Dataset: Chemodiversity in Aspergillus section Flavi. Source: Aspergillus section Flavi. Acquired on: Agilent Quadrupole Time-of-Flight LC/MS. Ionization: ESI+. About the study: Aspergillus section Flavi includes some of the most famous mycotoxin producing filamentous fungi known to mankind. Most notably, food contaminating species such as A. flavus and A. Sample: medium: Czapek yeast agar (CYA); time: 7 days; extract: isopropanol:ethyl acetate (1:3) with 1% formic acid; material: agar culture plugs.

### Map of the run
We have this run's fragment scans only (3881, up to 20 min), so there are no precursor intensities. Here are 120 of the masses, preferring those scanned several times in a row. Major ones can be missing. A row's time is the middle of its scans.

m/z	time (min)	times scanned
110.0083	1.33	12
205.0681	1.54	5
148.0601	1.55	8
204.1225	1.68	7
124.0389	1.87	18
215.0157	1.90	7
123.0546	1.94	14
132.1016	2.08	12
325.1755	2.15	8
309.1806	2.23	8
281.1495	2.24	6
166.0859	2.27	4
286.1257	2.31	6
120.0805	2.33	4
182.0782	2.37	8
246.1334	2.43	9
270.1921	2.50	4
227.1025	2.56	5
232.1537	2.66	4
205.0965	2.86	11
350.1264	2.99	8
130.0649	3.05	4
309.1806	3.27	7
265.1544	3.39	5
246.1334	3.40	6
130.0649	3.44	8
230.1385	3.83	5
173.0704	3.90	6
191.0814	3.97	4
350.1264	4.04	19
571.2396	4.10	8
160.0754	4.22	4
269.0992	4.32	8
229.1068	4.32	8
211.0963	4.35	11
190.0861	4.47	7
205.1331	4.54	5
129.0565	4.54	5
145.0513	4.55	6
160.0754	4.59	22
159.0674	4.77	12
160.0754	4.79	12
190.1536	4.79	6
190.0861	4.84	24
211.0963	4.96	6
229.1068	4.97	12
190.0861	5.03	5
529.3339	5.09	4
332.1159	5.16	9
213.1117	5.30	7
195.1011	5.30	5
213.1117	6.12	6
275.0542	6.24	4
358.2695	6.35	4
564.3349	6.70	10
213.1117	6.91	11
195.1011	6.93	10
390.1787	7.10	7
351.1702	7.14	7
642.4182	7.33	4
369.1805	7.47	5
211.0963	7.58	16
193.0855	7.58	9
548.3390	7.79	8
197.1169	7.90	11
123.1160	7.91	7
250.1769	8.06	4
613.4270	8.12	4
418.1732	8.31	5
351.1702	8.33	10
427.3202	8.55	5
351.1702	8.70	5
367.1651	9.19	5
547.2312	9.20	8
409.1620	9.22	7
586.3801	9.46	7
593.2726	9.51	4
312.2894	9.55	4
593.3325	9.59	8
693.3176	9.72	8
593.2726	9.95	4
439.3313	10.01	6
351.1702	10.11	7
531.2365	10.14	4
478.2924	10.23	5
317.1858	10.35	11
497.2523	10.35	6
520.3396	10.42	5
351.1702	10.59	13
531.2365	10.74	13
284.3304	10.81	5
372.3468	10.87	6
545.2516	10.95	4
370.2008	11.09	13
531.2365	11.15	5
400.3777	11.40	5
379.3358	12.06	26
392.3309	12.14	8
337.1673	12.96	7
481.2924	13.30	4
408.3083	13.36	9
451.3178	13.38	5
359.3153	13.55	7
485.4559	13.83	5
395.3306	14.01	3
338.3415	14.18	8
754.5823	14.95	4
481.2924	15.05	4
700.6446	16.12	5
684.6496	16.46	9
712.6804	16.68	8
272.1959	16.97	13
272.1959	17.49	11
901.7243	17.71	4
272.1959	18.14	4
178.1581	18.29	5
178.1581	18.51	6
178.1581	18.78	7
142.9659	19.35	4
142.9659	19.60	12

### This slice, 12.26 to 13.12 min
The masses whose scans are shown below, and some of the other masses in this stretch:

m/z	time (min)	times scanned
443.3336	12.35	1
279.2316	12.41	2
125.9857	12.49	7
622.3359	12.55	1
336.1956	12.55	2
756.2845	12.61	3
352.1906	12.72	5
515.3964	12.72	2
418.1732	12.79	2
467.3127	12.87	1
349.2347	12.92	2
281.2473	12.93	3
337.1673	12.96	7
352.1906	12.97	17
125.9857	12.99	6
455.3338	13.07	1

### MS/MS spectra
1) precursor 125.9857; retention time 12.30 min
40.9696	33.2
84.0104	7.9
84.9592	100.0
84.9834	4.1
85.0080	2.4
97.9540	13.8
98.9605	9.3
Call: Reads as inorganic or metal-containing ion. This scan alone may not settle the call.

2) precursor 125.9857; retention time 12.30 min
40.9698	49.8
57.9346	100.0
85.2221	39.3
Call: Reads as inorganic or metal-containing ion.

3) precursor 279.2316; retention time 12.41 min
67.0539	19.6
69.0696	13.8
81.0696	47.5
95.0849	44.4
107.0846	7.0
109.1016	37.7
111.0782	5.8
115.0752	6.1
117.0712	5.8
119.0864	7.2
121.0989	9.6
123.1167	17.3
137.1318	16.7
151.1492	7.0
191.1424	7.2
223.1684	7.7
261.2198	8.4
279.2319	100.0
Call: The ion is C18H31O2+. Likely class: Fatty Acyls.
Peak assignments:
  67.0539: C5H7+
  69.0696: C5H9+
  81.0696: C6H9+
  95.0849: C7H11+
  107.0846: C8H11+
  109.1016: C8H13+
  115.0752: C6H11O2+
  119.0864: C9H11+
  123.1167: C9H15+
  137.1318: C10H17+
  191.1424: C13H19O+
  223.1684: C14H23O2+
  261.2198: C18H29O+
  279.2319: C18H31O2+ precursor

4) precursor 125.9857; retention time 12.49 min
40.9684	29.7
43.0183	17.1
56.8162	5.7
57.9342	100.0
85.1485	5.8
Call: Reads as inorganic or metal-containing ion. This scan alone may not settle the call.

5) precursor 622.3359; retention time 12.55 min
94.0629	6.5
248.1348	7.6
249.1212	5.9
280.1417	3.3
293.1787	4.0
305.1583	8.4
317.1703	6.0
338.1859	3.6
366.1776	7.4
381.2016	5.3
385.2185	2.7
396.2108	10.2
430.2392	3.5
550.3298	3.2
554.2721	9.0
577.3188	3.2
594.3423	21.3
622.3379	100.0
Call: Neutral losses: CO to 594.3423, C5H8 to 554.2721.

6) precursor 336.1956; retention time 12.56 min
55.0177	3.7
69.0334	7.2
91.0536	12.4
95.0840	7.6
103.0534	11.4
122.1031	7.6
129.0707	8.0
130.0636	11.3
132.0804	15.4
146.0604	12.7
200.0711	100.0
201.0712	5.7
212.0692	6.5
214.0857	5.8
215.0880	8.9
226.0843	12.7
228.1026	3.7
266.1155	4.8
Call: [M+H]+ of C22H25NO2; a weak lead is CC=CC1Oc2c(-c3ccccc3)c[nH]c(=O)c2C2C(C)CCCC12 or something close to it.
Peak assignments:
  69.0334: C4H5O+
  91.0536: C7H7+
  103.0534: C8H7+
  129.0707: C10H9+
  132.0804: C9H10N+
  146.0604: C9H8NO+
  200.0711: C12H10NO2+
  212.0692: C13H10NO2+
  214.0857: C13H12NO2+
  226.0843: C14H12NO2+
  266.1155: C17H16NO2+
Possible structures for C22H25NO2 [M+H]+ (probability):
  CC=CC1Oc2c(-c3ccccc3)c[nH]c(=O)c2C2C(C)CCCC12 (0.34)
  CC1CCCC2C=CC(C)C3(C(=O)NC=C(c4ccccc4)C3=O)C12 (0.13)
  CC=CC1Oc2c(-c3ccccc3)c[nH]c(=O)c2C2CC(C)CCC12 (0.03)
  C=C1CC(C)CC2(C)C(C)Oc3c(-c4ccccc4)c[nH]c(=O)c3C12 (in silico) (0.03)
  not listed (0.47)

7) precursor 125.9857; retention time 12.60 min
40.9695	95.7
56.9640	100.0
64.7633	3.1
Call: Reads as inorganic or metal-containing ion. This scan alone may not settle the call.

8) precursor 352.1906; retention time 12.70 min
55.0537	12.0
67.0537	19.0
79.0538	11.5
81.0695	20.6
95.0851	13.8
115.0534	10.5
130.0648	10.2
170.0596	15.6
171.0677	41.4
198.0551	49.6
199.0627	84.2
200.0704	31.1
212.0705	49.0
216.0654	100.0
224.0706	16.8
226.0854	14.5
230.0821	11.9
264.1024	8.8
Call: Tentative composition C22H26NO3+.
Peak assignments:
  55.0537: C4H7+
  67.0537: C5H7+
  79.0538: C6H7+
  81.0695: C6H9+
  95.0851: C7H11+
  115.0534: C9H7+
  130.0648: C9H8N+
  170.0596: C11H8NO+
  171.0677: C11H9NO+•
  198.0551: C12H8NO2+
  199.0627: C12H9NO2+•
  200.0704: C12H10NO2+
  212.0705: C13H10NO2+
  216.0654: C12H10NO3+
  224.0706: C14H10NO2+
  226.0854: C14H12NO2+
  230.0821: C13H12NO3+
  264.1024: C17H14NO2+

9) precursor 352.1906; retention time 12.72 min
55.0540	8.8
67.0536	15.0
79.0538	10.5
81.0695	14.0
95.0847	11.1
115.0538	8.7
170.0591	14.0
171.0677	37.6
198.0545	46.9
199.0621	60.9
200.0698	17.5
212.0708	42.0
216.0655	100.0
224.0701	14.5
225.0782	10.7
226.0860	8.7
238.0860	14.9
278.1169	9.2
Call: Tentative composition C22H26NO3+.
Peak assignments:
  55.0540: C4H7+
  67.0536: C5H7+
  79.0538: C6H7+
  81.0695: C6H9+
  95.0847: C7H11+
  115.0538: C9H7+
  170.0591: C11H8NO+
  171.0677: C11H9NO+•
  198.0545: C12H8NO2+
  199.0621: C12H9NO2+•
  200.0698: C12H10NO2+
  212.0708: C13H10NO2+
  216.0655: C12H10NO3+
  224.0701: C14H10NO2+
  225.0782: C14H11NO2+•
  226.0860: C14H12NO2+
  238.0860: C15H12NO2+
  278.1169: C18H16NO2+

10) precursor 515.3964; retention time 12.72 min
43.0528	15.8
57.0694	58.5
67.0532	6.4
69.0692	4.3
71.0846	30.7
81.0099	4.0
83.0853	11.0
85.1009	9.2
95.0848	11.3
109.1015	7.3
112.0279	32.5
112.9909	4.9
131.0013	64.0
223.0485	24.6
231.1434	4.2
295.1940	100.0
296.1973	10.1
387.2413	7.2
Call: Small ions: 109.1015 C8H13+, 95.0848 C7H11+, 85.1009 C6H13+, 83.0853 C6H11+, 71.0846 C5H11+, 57.0694 C4H9+.

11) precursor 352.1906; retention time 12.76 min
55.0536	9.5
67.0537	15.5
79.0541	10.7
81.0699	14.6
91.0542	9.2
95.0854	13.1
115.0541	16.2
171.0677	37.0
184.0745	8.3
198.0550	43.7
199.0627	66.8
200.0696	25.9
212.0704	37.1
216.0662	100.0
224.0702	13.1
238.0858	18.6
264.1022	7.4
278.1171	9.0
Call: Tentative composition C22H26NO3+.
Peak assignments:
  55.0536: C4H7+
  67.0537: C5H7+
  79.0541: C6H7+
  81.0699: C6H9+
  91.0542: C7H7+
  95.0854: C7H11+
  115.0541: C9H7+
  171.0677: C11H9NO+•
  198.0550: C12H8NO2+
  199.0627: C12H9NO2+•
  200.0696: C12H10NO2+
  212.0704: C13H10NO2+
  216.0662: C12H10NO3+
  224.0702: C14H10NO2+
  238.0858: C15H12NO2+
  264.1022: C17H14NO2+
  278.1171: C18H16NO2+

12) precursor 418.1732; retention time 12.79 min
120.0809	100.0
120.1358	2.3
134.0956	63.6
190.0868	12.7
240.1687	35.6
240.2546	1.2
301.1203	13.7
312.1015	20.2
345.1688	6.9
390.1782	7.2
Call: Ion C22H25N3NaO4+, likely [M+Na]+ of C22H25N3O4; structure open. Likely class: Carboxylic acids and derivatives. This scan alone may not settle the call.
Peak assignments:
  120.0809: C8H10N+
  134.0956: C9H12N+
  190.0868: C11H12NO2+
  312.1015: C21H14NO2+
  390.1782: C21H25N3NaO3+

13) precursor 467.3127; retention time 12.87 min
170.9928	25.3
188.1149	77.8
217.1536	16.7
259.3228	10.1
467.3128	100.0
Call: Tentative composition C28H44NaO4+. Another ion of the same compound would help confirm this. Some main peaks are unassigned, so the spectrum may be mixed.

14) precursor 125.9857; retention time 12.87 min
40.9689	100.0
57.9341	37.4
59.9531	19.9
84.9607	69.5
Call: Reads as inorganic or metal-containing ion. This scan alone may not settle the call.

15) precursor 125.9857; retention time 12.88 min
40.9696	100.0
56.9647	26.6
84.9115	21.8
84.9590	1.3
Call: Reads as inorganic or metal-containing ion. This scan alone may not settle the call.

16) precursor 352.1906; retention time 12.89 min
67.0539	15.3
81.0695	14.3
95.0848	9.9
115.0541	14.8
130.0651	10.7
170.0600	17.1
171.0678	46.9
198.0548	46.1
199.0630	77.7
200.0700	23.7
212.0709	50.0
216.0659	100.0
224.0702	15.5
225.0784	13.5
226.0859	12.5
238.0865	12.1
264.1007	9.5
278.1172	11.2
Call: Tentative composition C22H26NO3+.
Peak assignments:
  67.0539: C5H7+
  81.0695: C6H9+
  95.0848: C7H11+
  115.0541: C9H7+
  130.0651: C9H8N+
  170.0600: C11H8NO+
  171.0678: C11H9NO+•
  198.0548: C12H8NO2+
  199.0630: C12H9NO2+•
  200.0700: C12H10NO2+
  212.0709: C13H10NO2+
  216.0659: C12H10NO3+
  224.0702: C14H10NO2+
  225.0784: C14H11NO2+•
  226.0859: C14H12NO2+
  238.0865: C15H12NO2+
  264.1007: C17H14NO2+
  278.1172: C18H16NO2+

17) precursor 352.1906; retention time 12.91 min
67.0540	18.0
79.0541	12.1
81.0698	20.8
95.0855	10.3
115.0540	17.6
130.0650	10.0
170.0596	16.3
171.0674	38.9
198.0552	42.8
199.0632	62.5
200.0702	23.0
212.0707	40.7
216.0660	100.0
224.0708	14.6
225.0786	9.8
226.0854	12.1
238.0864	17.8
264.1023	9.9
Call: Tentative composition C22H26NO3+.
Peak assignments:
  67.0540: C5H7+
  79.0541: C6H7+
  81.0698: C6H9+
  95.0855: C7H11+
  115.0540: C9H7+
  130.0650: C9H8N+
  170.0596: C11H8NO+
  171.0674: C11H9NO+•
  198.0552: C12H8NO2+
  199.0632: C12H9NO2+•
  200.0702: C12H10NO2+
  212.0707: C13H10NO2+
  216.0660: C12H10NO3+
  224.0708: C14H10NO2+
  226.0854: C14H12NO2+
  238.0864: C15H12NO2+
  264.1023: C17H14NO2+

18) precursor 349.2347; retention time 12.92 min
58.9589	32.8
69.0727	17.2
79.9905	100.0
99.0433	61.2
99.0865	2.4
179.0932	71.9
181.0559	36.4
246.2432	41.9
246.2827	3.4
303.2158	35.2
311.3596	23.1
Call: Tentative composition C19H34NaO4+. Another ion of the same compound would help confirm this. Some main peaks are unassigned, so the spectrum may be mixed.

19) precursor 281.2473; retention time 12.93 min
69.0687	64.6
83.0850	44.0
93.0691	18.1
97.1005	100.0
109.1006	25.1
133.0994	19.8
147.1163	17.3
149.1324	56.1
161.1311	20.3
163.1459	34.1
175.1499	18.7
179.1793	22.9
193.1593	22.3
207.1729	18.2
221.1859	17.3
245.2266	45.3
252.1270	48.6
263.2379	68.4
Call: Ion C18H33O2+, likely [M+H]+ of C18H32O2; structure open.
Peak assignments:
  69.0687: C5H9+
  83.0850: C6H11+
  93.0691: C7H9+
  97.1005: C7H13+
  109.1006: C8H13+
  147.1163: C11H15+
  149.1324: C11H17+
  179.1793: C13H23+
  193.1593: C13H21O+
  207.1729: C14H23O+
  245.2266: C18H29+
  263.2379: C18H31O+

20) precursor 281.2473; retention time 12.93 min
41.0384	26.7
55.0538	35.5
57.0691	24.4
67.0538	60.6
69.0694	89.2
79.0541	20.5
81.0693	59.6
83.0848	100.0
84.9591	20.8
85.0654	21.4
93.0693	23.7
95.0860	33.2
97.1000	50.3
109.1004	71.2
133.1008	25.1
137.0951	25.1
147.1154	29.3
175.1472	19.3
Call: The ion is C18H33O2+. Likely class: Fatty Acyls.
Peak assignments:
  41.0384: C3H5+
  55.0538: C4H7+
  57.0691: C4H9+
  67.0538: C5H7+
  69.0694: C5H9+
  79.0541: C6H7+
  81.0693: C6H9+
  83.0848: C6H11+
  85.0654: C5H9O+
  93.0693: C7H9+
  95.0860: C7H11+
  97.1000: C7H13+
  109.1004: C8H13+
  133.1008: C10H13+
  137.0951: C9H13O+
  147.1154: C11H15+

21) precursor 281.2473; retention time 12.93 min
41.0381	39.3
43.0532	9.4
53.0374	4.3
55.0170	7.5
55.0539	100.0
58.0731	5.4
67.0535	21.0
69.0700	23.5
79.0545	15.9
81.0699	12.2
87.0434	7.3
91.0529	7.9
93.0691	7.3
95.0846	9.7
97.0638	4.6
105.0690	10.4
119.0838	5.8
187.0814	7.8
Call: A weak lead: FA 18:2, C18H32O2, [M+H]+.
Peak assignments:
  41.0381: C3H5+
  43.0532: C3H7+
  53.0374: C4H5+
  55.0170: C3H3O+
  55.0539: C4H7+
  67.0535: C5H7+
  69.0700: C5H9+
  79.0545: C6H7+
  81.0699: C6H9+
  87.0434: C4H7O2+
  93.0691: C7H9+
  95.0846: C7H11+
  97.0638: C6H9O+
  105.0690: C8H9+

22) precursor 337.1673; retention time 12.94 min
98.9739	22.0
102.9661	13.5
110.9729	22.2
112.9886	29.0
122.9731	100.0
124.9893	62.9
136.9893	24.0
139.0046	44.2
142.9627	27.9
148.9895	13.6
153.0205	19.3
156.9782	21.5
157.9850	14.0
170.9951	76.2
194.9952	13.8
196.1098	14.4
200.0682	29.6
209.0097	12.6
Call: Formula candidates: C18H26ClN2O2+, score 0.13.

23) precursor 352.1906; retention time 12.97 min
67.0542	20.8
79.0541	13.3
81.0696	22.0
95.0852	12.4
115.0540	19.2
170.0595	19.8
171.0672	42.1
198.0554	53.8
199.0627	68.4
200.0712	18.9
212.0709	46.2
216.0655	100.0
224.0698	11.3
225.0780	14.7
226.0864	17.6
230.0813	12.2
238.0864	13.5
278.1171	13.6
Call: Tentative composition C22H26NO3+.
Peak assignments:
  67.0542: C5H7+
  79.0541: C6H7+
  81.0696: C6H9+
  95.0852: C7H11+
  115.0540: C9H7+
  170.0595: C11H8NO+
  171.0672: C11H9NO+•
  198.0554: C12H8NO2+
  199.0627: C12H9NO2+•
  200.0712: C12H10NO2+
  212.0709: C13H10NO2+
  216.0655: C12H10NO3+
  224.0698: C14H10NO2+
  225.0780: C14H11NO2+•
  226.0864: C14H12NO2+
  230.0813: C13H12NO3+
  238.0864: C15H12NO2+
  278.1171: C18H16NO2+

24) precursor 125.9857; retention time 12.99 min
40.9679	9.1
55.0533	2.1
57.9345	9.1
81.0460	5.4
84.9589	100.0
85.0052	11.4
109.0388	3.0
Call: Reads as inorganic or metal-containing ion. This scan alone may not settle the call.

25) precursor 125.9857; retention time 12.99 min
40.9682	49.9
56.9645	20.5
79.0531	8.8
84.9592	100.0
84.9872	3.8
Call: Reads as inorganic or metal-containing ion.

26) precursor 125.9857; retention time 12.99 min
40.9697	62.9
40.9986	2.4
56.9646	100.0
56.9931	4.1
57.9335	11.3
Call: Reads as inorganic or metal-containing ion. This scan alone may not settle the call.

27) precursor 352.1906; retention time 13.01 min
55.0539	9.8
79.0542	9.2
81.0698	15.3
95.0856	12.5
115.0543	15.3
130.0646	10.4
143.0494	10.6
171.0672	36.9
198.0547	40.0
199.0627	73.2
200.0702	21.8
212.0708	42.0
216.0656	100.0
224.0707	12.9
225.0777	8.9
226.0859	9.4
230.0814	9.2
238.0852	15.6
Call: Tentative composition C22H26NO3+.
Peak assignments:
  55.0539: C4H7+
  79.0542: C6H7+
  81.0698: C6H9+
  95.0856: C7H11+
  115.0543: C9H7+
  130.0646: C9H8N+
  143.0494: C10H7O+
  171.0672: C11H9NO+•
  198.0547: C12H8NO2+
  199.0627: C12H9NO2+•
  200.0702: C12H10NO2+
  212.0708: C13H10NO2+
  216.0656: C12H10NO3+
  224.0707: C14H10NO2+
  226.0859: C14H12NO2+
  230.0814: C13H12NO3+
  238.0852: C15H12NO2+

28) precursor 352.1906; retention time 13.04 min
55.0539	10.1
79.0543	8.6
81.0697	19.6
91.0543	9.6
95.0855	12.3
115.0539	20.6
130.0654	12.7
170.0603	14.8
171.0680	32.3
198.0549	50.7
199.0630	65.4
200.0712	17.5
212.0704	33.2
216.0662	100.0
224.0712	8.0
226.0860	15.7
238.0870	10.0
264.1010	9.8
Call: Tentative composition C22H26NO3+.
Peak assignments:
  55.0539: C4H7+
  79.0543: C6H7+
  81.0697: C6H9+
  91.0543: C7H7+
  95.0855: C7H11+
  115.0539: C9H7+
  130.0654: C9H8N+
  170.0603: C11H8NO+
  171.0680: C11H9NO+•
  198.0549: C12H8NO2+
  199.0630: C12H9NO2+•
  200.0712: C12H10NO2+
  212.0704: C13H10NO2+
  216.0662: C12H10NO3+
  224.0712: C14H10NO2+
  226.0860: C14H12NO2+
  238.0870: C15H12NO2+
  264.1010: C17H14NO2+

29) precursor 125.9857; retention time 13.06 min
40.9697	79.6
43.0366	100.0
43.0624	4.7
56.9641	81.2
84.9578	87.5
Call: Reads as inorganic or metal-containing ion. This scan alone may not settle the call.

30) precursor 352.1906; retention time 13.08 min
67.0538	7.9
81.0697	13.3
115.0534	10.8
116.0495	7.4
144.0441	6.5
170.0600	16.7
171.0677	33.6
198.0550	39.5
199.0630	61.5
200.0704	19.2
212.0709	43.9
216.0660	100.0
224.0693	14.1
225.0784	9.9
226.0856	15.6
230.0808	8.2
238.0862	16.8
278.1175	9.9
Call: Tentative composition C22H26NO3+.
Peak assignments:
  67.0538: C5H7+
  81.0697: C6H9+
  115.0534: C9H7+
  116.0495: C8H6N+
  144.0441: C9H6NO+
  170.0600: C11H8NO+
  171.0677: C11H9NO+•
  198.0550: C12H8NO2+
  199.0630: C12H9NO2+•
  200.0704: C12H10NO2+
  212.0709: C13H10NO2+
  216.0660: C12H10NO3+
  224.0693: C14H10NO2+
  226.0856: C14H12NO2+
  230.0808: C13H12NO3+
  238.0862: C15H12NO2+
  278.1175: C18H16NO2+

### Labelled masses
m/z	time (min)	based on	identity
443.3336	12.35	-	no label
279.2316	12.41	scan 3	C18H31O2+
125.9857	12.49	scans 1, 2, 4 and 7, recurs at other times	probably an inorganic or metal-containing ion (perhaps background, or a peak's tail)
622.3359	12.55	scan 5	no label
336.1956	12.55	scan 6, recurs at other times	tentatively CC=CC1Oc2c(-c3ccccc3)c[nH]c(=O)c2C2C(C)CCCC12 or an isomer, C22H25NO2 [M+H]+ (perhaps background, or a peak's tail)
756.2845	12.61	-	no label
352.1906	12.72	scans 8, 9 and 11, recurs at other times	tentatively C22H26NO3+ (perhaps background, or a peak's tail)
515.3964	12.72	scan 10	no label
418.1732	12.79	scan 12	probably C22H25N3O4 [M+Na]+
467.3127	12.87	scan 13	tentatively C28H44NaO4+ (the spectrum may be mixed)
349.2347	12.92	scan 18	tentatively C19H34NaO4+ (the spectrum may be mixed)
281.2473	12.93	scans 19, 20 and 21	tentatively FA 18:2, C18H32O2 [M+H]+
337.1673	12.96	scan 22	no label
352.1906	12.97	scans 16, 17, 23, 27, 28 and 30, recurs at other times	tentatively C22H26NO3+ (perhaps background, or a peak's tail)
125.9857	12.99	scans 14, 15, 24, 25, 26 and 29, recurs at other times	probably an inorganic or metal-containing ion (perhaps background, or a peak's tail)
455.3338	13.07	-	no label